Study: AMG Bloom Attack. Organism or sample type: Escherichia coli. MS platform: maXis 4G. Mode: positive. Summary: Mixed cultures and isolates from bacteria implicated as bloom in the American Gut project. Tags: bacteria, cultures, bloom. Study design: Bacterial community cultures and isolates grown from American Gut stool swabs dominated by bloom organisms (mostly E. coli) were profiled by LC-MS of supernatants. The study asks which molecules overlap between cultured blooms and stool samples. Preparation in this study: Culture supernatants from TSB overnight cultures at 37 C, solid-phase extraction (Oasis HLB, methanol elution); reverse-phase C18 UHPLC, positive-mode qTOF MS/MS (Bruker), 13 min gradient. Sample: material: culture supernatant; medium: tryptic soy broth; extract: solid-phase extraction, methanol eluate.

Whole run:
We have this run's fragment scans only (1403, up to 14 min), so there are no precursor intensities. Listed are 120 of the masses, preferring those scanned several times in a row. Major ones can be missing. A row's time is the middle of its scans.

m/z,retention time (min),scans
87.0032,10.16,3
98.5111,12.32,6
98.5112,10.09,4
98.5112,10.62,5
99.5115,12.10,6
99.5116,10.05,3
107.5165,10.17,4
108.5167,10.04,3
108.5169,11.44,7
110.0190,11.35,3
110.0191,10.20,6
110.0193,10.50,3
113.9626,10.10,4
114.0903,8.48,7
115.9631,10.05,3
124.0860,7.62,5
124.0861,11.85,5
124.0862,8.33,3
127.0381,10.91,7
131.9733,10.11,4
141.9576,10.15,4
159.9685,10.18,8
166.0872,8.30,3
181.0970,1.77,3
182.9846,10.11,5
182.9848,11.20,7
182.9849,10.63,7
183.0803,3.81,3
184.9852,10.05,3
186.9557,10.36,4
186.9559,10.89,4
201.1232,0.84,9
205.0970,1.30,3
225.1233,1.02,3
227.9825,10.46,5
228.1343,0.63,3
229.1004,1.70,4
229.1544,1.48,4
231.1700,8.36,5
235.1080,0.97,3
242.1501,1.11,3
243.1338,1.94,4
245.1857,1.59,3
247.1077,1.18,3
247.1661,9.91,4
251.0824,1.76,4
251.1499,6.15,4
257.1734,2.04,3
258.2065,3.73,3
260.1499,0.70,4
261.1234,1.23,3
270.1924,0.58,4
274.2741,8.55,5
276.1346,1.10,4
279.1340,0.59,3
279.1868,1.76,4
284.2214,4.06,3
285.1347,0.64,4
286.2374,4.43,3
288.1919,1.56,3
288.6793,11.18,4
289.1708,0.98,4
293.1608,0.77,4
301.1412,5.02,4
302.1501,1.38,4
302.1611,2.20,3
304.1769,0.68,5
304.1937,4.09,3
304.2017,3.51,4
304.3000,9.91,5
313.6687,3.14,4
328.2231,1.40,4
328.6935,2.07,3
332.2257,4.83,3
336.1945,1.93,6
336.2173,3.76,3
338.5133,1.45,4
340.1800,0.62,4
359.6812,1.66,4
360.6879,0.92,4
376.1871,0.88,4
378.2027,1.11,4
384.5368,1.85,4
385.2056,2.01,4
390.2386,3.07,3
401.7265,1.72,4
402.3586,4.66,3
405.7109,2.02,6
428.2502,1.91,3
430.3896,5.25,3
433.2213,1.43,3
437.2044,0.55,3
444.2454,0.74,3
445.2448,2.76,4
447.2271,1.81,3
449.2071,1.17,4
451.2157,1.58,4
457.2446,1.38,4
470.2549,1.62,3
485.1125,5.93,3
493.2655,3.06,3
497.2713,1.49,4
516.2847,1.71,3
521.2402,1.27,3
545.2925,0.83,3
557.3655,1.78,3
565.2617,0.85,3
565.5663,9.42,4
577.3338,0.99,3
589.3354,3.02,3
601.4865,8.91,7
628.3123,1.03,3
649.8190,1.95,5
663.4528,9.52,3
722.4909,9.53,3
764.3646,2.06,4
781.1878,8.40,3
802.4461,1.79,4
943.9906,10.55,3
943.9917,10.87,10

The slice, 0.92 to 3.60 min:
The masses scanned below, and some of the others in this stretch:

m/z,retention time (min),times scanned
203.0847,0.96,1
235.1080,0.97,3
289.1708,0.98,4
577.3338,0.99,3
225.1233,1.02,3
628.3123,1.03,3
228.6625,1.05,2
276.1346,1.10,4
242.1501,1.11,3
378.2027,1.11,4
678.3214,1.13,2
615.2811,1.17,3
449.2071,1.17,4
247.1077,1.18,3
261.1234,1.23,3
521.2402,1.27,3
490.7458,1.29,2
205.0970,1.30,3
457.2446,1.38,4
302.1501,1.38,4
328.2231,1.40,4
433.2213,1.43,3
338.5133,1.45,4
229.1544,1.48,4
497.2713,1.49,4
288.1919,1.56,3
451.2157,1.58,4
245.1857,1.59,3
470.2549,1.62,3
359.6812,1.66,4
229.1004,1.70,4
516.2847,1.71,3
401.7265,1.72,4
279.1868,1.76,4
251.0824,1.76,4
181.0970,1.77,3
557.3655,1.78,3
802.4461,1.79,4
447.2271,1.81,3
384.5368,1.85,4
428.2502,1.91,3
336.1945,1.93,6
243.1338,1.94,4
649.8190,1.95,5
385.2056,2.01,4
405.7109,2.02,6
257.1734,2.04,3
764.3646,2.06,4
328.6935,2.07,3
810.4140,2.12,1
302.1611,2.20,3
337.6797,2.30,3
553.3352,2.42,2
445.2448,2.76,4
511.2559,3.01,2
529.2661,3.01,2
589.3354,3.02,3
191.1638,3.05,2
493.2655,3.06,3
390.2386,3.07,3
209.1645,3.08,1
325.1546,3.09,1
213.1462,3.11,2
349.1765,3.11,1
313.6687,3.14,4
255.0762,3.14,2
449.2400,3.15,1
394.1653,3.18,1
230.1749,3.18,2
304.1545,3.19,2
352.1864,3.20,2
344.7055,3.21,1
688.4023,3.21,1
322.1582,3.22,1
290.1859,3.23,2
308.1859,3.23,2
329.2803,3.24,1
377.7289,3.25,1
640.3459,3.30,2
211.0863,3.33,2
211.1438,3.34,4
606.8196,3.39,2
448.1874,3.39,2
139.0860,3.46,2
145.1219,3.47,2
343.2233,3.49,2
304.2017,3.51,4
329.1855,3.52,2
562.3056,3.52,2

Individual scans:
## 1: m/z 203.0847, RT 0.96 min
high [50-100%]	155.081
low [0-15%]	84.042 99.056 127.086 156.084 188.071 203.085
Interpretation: Ion C8H15N2O2S+, likely [M+H]+ of C8H14N2O2S; structure open.
Fragment ions:
203.085 = C8H15N2O2S+ (precursor)
155.081 = C7H11N2O2+ (loss of CH4S)
127.086 = C6H11N2O+ (loss of C2H4OS)

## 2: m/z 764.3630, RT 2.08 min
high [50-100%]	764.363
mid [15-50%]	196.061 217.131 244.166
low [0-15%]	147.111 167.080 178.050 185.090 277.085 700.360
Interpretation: Ion C35H54N7O10S+, likely [M+H]+ of C35H53N7O10S; structure open. Class: Polypeptides.
Fragment ions:
764.363 = C35H54N7O10S+ (precursor)
700.360 = C34H50N7O9+ (loss of CH4OS)
167.080 = C8H11N2O2+
Chance of each structure for C35H53N7O10S [M+H]+:
CS(=O)CCC(NC(=O)C(N)CCC(=O)O)C(=O)N1CCCC1C(=O)NC(Cc1ccccc1)C(=O)N1CCCC1C(=O)NC(CCCCN)C(=O)O (in silico): 21%
other: 79%

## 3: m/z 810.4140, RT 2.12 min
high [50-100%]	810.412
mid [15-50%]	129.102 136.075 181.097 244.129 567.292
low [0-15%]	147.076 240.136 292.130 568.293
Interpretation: Ion C39H56N9O10+, likely [M+H]+ of C39H55N9O10; structure open. Class: Polypeptides.
Fragment ions:
810.412 = C39H56N9O10+ (precursor)
240.136 = C16H18NO+
181.097 = C9H13N2O2+
147.076 = C5H11N2O3+
136.075 = C8H10NO+
129.102 = C6H13N2O+
Chance of each structure for C39H55N9O10 [M+H]+:
NCCCCC(NC(=O)C(CCC(N)=O)NC(=O)C(N)Cc1ccc(O)cc1)C(=O)NC(Cc1ccccc1)C(=O)N1CCCC1C(=O)NC(CCC(N)=O)C(=O)O (in silico): 12%
other: 88%

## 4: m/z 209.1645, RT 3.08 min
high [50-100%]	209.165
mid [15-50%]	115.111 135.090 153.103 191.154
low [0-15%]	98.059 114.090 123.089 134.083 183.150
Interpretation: The ion is C12H21N2O+.
Fragment ions:
209.165 = C12H21N2O+ (precursor)
191.154 = C12H19N2+ (loss of H2O)
135.090 = C8H11N2+ (loss of C4H10O)
134.083 = C8H10N2+•
115.111 = C7H15O+ (loss of C5H6N2)
98.059 = C5H8NO+

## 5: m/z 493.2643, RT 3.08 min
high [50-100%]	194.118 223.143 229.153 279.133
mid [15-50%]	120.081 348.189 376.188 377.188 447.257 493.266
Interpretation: Ion C24H37N4O7+, likely [M+H]+ of C24H36N4O7; structure open.
Fragment ions:
493.266 = C24H37N4O7+ (precursor)
447.257 = C23H35N4O5+ (loss of CH2O2)
348.189 = C18H26N3O4+
279.133 = C14H19N2O4+
229.153 = C11H21N2O3+
223.143 = C12H19N2O2+
120.081 = C8H10N+

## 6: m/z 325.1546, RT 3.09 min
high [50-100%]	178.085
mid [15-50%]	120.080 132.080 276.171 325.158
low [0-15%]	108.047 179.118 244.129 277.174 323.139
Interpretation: Ion C19H21N2O3+, likely [M+H]+ of C19H20N2O3; structure open.
Fragment ions:
178.085 = C10H12NO2+
132.080 = C9H10N+
120.080 = C8H10N+
Chance of each structure for C19H20N2O3 [M+H]+:
NC(Cc1ccccc1)C(=O)N1Cc2ccccc2CC1C(=O)O: 48%
O=C(O)C(Cc1ccccc1)NC(=O)C1Cc2ccccc2CN1: 14%
other: 38%

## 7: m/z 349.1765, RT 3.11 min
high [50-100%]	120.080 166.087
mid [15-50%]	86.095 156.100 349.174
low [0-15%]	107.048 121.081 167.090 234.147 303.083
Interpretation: Ion C18H25N2O5+, likely [M+H]+ of C18H24N2O5; structure open. A better scan would help confirm this.
Fragment ions:
349.174 = C18H25N2O5+ (precursor)
234.147 = C14H20NO2+
156.100 = C8H14NO2+
120.080 = C8H10N+
107.048 = C7H7O+
86.095 = C5H12N+

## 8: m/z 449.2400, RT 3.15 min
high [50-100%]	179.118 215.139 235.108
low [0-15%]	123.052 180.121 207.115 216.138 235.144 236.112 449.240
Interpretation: Ion C22H33N4O6+, likely [M+H]+ of C22H32N4O6; structure open.
Fragment ions:
449.240 = C22H33N4O6+ (precursor)
235.144 = C13H19N2O2+
235.108 = C12H15N2O3+
216.138 = C14H18NO+
179.118 = C10H15N2O+

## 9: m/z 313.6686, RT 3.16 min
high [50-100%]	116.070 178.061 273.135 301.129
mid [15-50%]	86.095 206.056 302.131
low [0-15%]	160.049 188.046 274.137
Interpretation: Fragments with one fitting formula: 86.095 C5H12N+. Often a marker: 86.095 (leucine or isoleucine immonium); isomers are possible.

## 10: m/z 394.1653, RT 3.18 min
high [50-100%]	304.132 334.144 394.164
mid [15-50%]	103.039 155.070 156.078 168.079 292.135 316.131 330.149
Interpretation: Ion formula probably C23H24NO5+.
Fragment ions:
394.164 = C23H24NO5+ (precursor)
334.144 = C21H20NO3+ (loss of C2H4O2)
330.149 = C22H20NO2+ (loss of CH2O2 + H2O)
316.131 = C21H18NO2+ (loss of C2H6O3)
304.132 = C20H18NO2+ (loss of C3H6O3)
155.070 = C8H11O3+
103.039 = C4H7O3+

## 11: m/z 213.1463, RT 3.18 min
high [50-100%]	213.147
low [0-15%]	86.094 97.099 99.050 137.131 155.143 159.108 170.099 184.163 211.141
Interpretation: Unknown.

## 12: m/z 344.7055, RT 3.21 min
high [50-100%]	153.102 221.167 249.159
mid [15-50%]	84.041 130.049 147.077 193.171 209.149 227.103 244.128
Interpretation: Fragments with one fitting formula: 130.049 C5H8NO3+.

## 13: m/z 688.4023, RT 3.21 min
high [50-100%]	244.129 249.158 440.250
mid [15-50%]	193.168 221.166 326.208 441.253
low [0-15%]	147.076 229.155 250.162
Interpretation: Not annotated.

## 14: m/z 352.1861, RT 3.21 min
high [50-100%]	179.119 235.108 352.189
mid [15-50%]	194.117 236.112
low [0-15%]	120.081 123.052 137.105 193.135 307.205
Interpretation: Unknown.

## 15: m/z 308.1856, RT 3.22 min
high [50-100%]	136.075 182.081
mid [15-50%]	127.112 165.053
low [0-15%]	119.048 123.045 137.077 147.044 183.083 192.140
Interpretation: [M+H]+ of C17H25NO4; probably Tyr-C8:0, CCCCCCCC(=O)NC(Cc1ccc(O)cc1)C(=O)O or a near isomer. A better scan would help confirm this.
Fragment ions:
182.081 = C9H12NO3+
165.053 = C9H9O3+
147.044 = C9H7O2+
136.075 = C8H10NO+
119.048 = C8H7O+
Chance of each structure for C17H25NO4 [M+H]+:
Tyr-C8:0, CCCCCCCC(=O)NC(Cc1ccc(O)cc1)C(=O)O: 18%
other: 82%

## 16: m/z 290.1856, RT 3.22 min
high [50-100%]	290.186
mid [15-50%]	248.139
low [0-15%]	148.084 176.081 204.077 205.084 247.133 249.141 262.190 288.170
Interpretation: Ion C16H24N3O2+, likely [M+H]+ of C16H23N3O2; structure open.
Fragment ions:
290.186 = C16H24N3O2+ (precursor)
262.190 = C15H24N3O+ (loss of CO)
248.139 = C13H18N3O2+ (loss of C3H6)
205.084 = C10H11N3O2+•
176.081 = C9H10N3O+

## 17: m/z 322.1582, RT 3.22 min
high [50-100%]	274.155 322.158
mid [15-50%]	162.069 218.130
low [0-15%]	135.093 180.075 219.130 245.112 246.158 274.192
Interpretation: Ion formula probably C16H24N3O2S+.

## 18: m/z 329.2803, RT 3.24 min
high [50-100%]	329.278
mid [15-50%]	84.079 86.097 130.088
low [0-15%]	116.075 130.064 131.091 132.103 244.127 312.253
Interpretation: Ion formula probably C18H37N2O3+. A better scan would help confirm this.

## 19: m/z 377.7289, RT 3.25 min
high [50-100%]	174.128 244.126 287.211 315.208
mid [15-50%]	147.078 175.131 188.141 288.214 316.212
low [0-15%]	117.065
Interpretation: Fragments with one fitting formula: 174.128 C12H16N+, 117.065 C4H9N2O2+.

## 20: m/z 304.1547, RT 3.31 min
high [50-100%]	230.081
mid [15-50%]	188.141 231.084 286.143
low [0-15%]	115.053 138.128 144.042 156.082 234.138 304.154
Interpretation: Ion formula probably C17H22NO4+.
Fragment ions:
304.154 = C17H22NO4+ (precursor)
286.143 = C17H20NO3+ (loss of H2O)
230.081 = C13H12NO3+ (loss of C4H10O)
188.141 = C13H18N+
138.128 = C9H16N+
115.053 = C9H7+
Chance of each structure for C17H21NO4 [M+H]+:
Hydromorphinol, CN1CCC23c4c5ccc(O)c4OC2C(O)CCC3(O)C1C5: 10%
CCc1cc2c(cc1=COCC(C)C)NC=C(C(=O)O)C=2O: 4%
CCCCOC=C1C=c2[nH]cc(C(=O)O)c(=O)c2=CC1CC: 4%
Cc1c(C=O)c2cc(C(C)(C)C)cc(C(=O)O)c2n1CCO: 3%
other: 79%

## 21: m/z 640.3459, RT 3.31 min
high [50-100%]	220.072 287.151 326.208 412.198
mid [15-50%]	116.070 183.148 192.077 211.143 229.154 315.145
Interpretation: Ion C32H46N7O7+, likely [M+H]+ of C32H45N7O7; structure open.
Fragment ions:
315.145 = C16H19N4O3+
287.151 = C17H21NO3+•
229.154 = C11H21N2O3+
220.072 = C12H12O4+•
211.143 = C11H19N2O2+
192.077 = C11H12O3+•
183.148 = C10H19N2O+
116.070 = C5H10NO2+

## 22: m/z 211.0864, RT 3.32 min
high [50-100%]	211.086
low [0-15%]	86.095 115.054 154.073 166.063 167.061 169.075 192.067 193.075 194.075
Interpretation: C13H10N2O, seen as [M+H]+; assigned to 1-acetyl beta carboline, CC(=O)c1nccc2c1[nH]c1ccccc12.
Fragment ions:
211.086 = C13H11N2O+ (precursor)
193.075 = C13H9N2+ (loss of H2O)
192.067 = C13H8N2+•
169.075 = C11H9N2+ (loss of C2H2O)
166.063 = C12H8N+ (loss of CH3NO)
115.054 = C9H7+ (loss of C4H4N2O)
Chance of each structure for C13H10N2O [M+H]+:
1-acetyl beta carboline, CC(=O)c1nccc2c1[nH]c1ccccc12: 92%
other: 8%

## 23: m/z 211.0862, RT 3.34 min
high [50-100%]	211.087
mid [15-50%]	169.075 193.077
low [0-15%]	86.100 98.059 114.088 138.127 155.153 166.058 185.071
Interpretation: The ion is C13H11N2O+. A better scan would help confirm this.

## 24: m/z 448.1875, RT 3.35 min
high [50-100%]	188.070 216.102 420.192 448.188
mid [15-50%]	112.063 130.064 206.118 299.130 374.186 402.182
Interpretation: Neutral losses: CO to 420.192, CH2O2 to 402.182, C2H2O3 to 374.186. Fragments with one fitting formula: 130.064 C9H8N+. Often a marker: 130.064 (indole methylene); isomers are possible.

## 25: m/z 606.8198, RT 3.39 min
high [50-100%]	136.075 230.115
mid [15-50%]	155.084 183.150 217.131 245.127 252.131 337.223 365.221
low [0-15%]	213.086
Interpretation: Fragments with one fitting formula: 155.084 C12H11+, 136.075 C8H10NO+. Often a marker: 136.075 (tyrosine immonium); isomers are possible.

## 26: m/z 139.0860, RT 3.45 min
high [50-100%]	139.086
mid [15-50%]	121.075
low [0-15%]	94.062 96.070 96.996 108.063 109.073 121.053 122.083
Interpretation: Ion C7H11N2O+, likely [M+H]+ of C7H10N2O; structure open. A better scan would help confirm this.
Fragment ions:
139.086 = C7H11N2O+ (precursor)
122.083 = C7H10N2+•
121.075 = C7H9N2+ (loss of H2O)

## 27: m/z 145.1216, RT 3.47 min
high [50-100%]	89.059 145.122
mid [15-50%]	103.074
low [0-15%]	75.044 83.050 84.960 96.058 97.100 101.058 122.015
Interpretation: Ion C8H17O2+, likely [M+H]+ of C8H16O2; structure open. A better scan would help confirm this.
Fragment ions:
145.122 = C8H17O2+ (precursor)
103.074 = C5H11O2+ (loss of C3H6)
97.100 = C7H13+ (loss of CH4O2)
75.044 = C3H7O2+ (loss of C5H10)
Chance of each structure for C8H16O2 [M+H]+:
octanoate, CCCCCCCC(=O)O: 41%
6-Methylheptanoic acid, CC(C)CCCCC(=O)O: 8%
Methyl heptanoate, CCCCCCC(=O)OC: 5%
2-Methylheptanoic acid, CCCCCC(C)C(=O)O: 4%
5-Methylheptanoic acid, CCC(C)CCCC(=O)O: 4%
other: 38%

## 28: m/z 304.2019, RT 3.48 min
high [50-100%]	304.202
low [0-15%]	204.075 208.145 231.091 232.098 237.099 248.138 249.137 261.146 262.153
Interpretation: Ion C17H26N3O2+, likely [M+H]+ of C17H25N3O2; structure open.

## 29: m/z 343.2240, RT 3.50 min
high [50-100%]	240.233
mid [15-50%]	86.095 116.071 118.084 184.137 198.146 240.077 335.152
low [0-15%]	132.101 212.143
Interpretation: Ion formula probably C17H31N2O5+. A better scan would help confirm this.

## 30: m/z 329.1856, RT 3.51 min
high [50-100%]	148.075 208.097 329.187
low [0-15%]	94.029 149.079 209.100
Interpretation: Ion C19H25N2O3+, likely [M+H]+ of C19H24N2O3; structure open. A better scan would help confirm this.
Fragment ions:
329.187 = C19H25N2O3+ (precursor)
148.075 = C9H10NO+
94.029 = C5H4NO+

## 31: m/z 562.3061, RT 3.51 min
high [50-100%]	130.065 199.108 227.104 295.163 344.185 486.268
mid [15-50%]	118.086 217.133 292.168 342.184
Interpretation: Fragments with one fitting formula: 130.065 C9H8N+, 118.086 C5H12NO2+. Often a marker: 130.065 (indole methylene); isomers are possible.

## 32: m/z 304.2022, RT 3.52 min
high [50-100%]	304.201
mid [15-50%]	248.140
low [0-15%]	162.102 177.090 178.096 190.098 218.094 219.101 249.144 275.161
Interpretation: Ion formula probably C17H26N3O2+. A better scan would help confirm this.

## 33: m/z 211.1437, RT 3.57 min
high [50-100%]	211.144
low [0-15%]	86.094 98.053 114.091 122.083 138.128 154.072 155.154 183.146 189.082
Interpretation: Ion C11H19N2O2+, likely [M+H]+ of C11H18N2O2; structure open.

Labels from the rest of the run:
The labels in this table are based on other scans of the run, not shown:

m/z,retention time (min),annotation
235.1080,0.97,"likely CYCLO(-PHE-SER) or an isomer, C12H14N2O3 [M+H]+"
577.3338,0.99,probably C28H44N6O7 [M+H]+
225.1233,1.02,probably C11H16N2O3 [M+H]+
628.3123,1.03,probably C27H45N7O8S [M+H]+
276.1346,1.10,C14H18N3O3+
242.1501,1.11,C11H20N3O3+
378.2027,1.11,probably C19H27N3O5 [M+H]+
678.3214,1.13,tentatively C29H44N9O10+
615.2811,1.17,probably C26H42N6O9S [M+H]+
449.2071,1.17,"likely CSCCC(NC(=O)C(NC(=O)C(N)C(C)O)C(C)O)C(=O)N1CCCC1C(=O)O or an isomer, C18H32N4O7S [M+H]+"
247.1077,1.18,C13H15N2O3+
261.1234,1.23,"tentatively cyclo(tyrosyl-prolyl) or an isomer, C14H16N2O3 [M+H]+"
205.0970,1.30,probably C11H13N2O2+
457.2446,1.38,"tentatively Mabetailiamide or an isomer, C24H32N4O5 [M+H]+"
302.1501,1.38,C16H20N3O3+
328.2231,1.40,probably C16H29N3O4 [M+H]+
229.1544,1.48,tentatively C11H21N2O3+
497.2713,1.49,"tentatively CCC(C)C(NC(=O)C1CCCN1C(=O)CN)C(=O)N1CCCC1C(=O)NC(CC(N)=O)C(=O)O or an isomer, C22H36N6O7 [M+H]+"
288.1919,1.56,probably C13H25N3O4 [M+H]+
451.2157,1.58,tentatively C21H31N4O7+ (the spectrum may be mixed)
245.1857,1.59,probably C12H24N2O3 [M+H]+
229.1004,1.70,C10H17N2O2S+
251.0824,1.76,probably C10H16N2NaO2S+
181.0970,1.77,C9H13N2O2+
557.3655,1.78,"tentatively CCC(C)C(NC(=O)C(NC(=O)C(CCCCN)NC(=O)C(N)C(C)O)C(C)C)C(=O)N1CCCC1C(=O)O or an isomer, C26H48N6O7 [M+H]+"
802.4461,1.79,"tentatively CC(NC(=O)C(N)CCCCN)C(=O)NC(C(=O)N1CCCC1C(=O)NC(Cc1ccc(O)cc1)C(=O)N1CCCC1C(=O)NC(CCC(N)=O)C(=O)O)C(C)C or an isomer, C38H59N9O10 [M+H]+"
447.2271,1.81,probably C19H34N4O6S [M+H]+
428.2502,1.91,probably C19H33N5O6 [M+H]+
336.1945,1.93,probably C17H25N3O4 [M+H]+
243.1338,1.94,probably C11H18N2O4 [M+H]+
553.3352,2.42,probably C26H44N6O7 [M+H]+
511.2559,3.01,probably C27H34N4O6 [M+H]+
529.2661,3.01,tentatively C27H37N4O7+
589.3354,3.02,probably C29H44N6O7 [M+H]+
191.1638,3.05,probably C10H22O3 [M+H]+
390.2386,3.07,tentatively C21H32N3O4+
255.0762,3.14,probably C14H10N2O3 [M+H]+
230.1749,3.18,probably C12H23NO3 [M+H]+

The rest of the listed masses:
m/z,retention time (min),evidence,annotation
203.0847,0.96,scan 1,probably C8H14N2O2S [M+H]+
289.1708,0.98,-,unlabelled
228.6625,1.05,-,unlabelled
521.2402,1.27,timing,probably [2M+H]+ of the molecule that gives 261.1234 (tentatively cyclo(tyrosyl-prolyl) or an isomer)
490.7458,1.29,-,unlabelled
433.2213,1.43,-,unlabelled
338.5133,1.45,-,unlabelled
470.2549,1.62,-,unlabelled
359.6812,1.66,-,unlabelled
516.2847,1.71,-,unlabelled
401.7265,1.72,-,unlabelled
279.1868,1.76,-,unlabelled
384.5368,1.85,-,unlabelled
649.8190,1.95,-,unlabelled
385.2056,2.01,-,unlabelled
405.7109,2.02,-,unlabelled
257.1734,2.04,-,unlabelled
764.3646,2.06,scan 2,probably C35H53N7O10S [M+H]+
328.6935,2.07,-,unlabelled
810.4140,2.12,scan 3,probably C39H55N9O10 [M+H]+
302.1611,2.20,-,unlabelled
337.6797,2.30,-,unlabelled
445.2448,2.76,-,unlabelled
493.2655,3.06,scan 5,probably C24H36N4O7 [M+H]+
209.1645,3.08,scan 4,C12H21N2O+
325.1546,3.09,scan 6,probably C19H20N2O3 [M+H]+
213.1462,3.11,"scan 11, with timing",probably [M+Na]+ of the molecule that gives 191.1638 (C10H22O3)
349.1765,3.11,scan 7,probably C18H24N2O5 [M+H]+
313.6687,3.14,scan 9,unlabelled
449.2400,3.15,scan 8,probably C22H32N4O6 [M+H]+
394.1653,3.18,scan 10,tentatively C23H24NO5+
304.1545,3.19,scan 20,tentatively C17H22NO4+
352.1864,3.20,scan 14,unlabelled
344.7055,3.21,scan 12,unlabelled
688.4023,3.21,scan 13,unlabelled
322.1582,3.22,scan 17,tentatively C16H24N3O2S+
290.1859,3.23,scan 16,probably C16H23N3O2 [M+H]+
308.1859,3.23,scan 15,"likely Tyr-C8:0 or an isomer, C17H25NO4 [M+H]+"
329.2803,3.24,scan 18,tentatively C18H37N2O3+
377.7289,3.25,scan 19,unlabelled
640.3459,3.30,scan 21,probably C32H45N7O7 [M+H]+
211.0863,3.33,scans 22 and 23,"1-acetyl beta carboline, C13H10N2O [M+H]+"
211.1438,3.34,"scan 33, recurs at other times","probably C11H18N2O2 [M+H]+ (perhaps background, or a peak's tail)"
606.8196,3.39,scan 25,unlabelled
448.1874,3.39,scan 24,unlabelled
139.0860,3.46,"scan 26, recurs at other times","probably C7H10N2O [M+H]+ (perhaps background, or a peak's tail)"
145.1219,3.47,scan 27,probably C8H16O2 [M+H]+
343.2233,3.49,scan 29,tentatively C17H31N2O5+
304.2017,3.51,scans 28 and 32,probably C17H25N3O2 [M+H]+
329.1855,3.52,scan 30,probably C19H24N2O3 [M+H]+
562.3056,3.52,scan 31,unlabelled

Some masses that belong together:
- At 1.23 min, 2 masses probably come from one molecule, tentatively cyclo(tyrosyl-prolyl) or an isomer (C14H16N2O3): 261.1234 [M+H]+ and 521.2402 [2M+H]+.
- At 3.05 min, 2 masses probably come from one molecule, C10H22O3: 191.1638 [M+H]+ and 213.1462 [M+Na]+.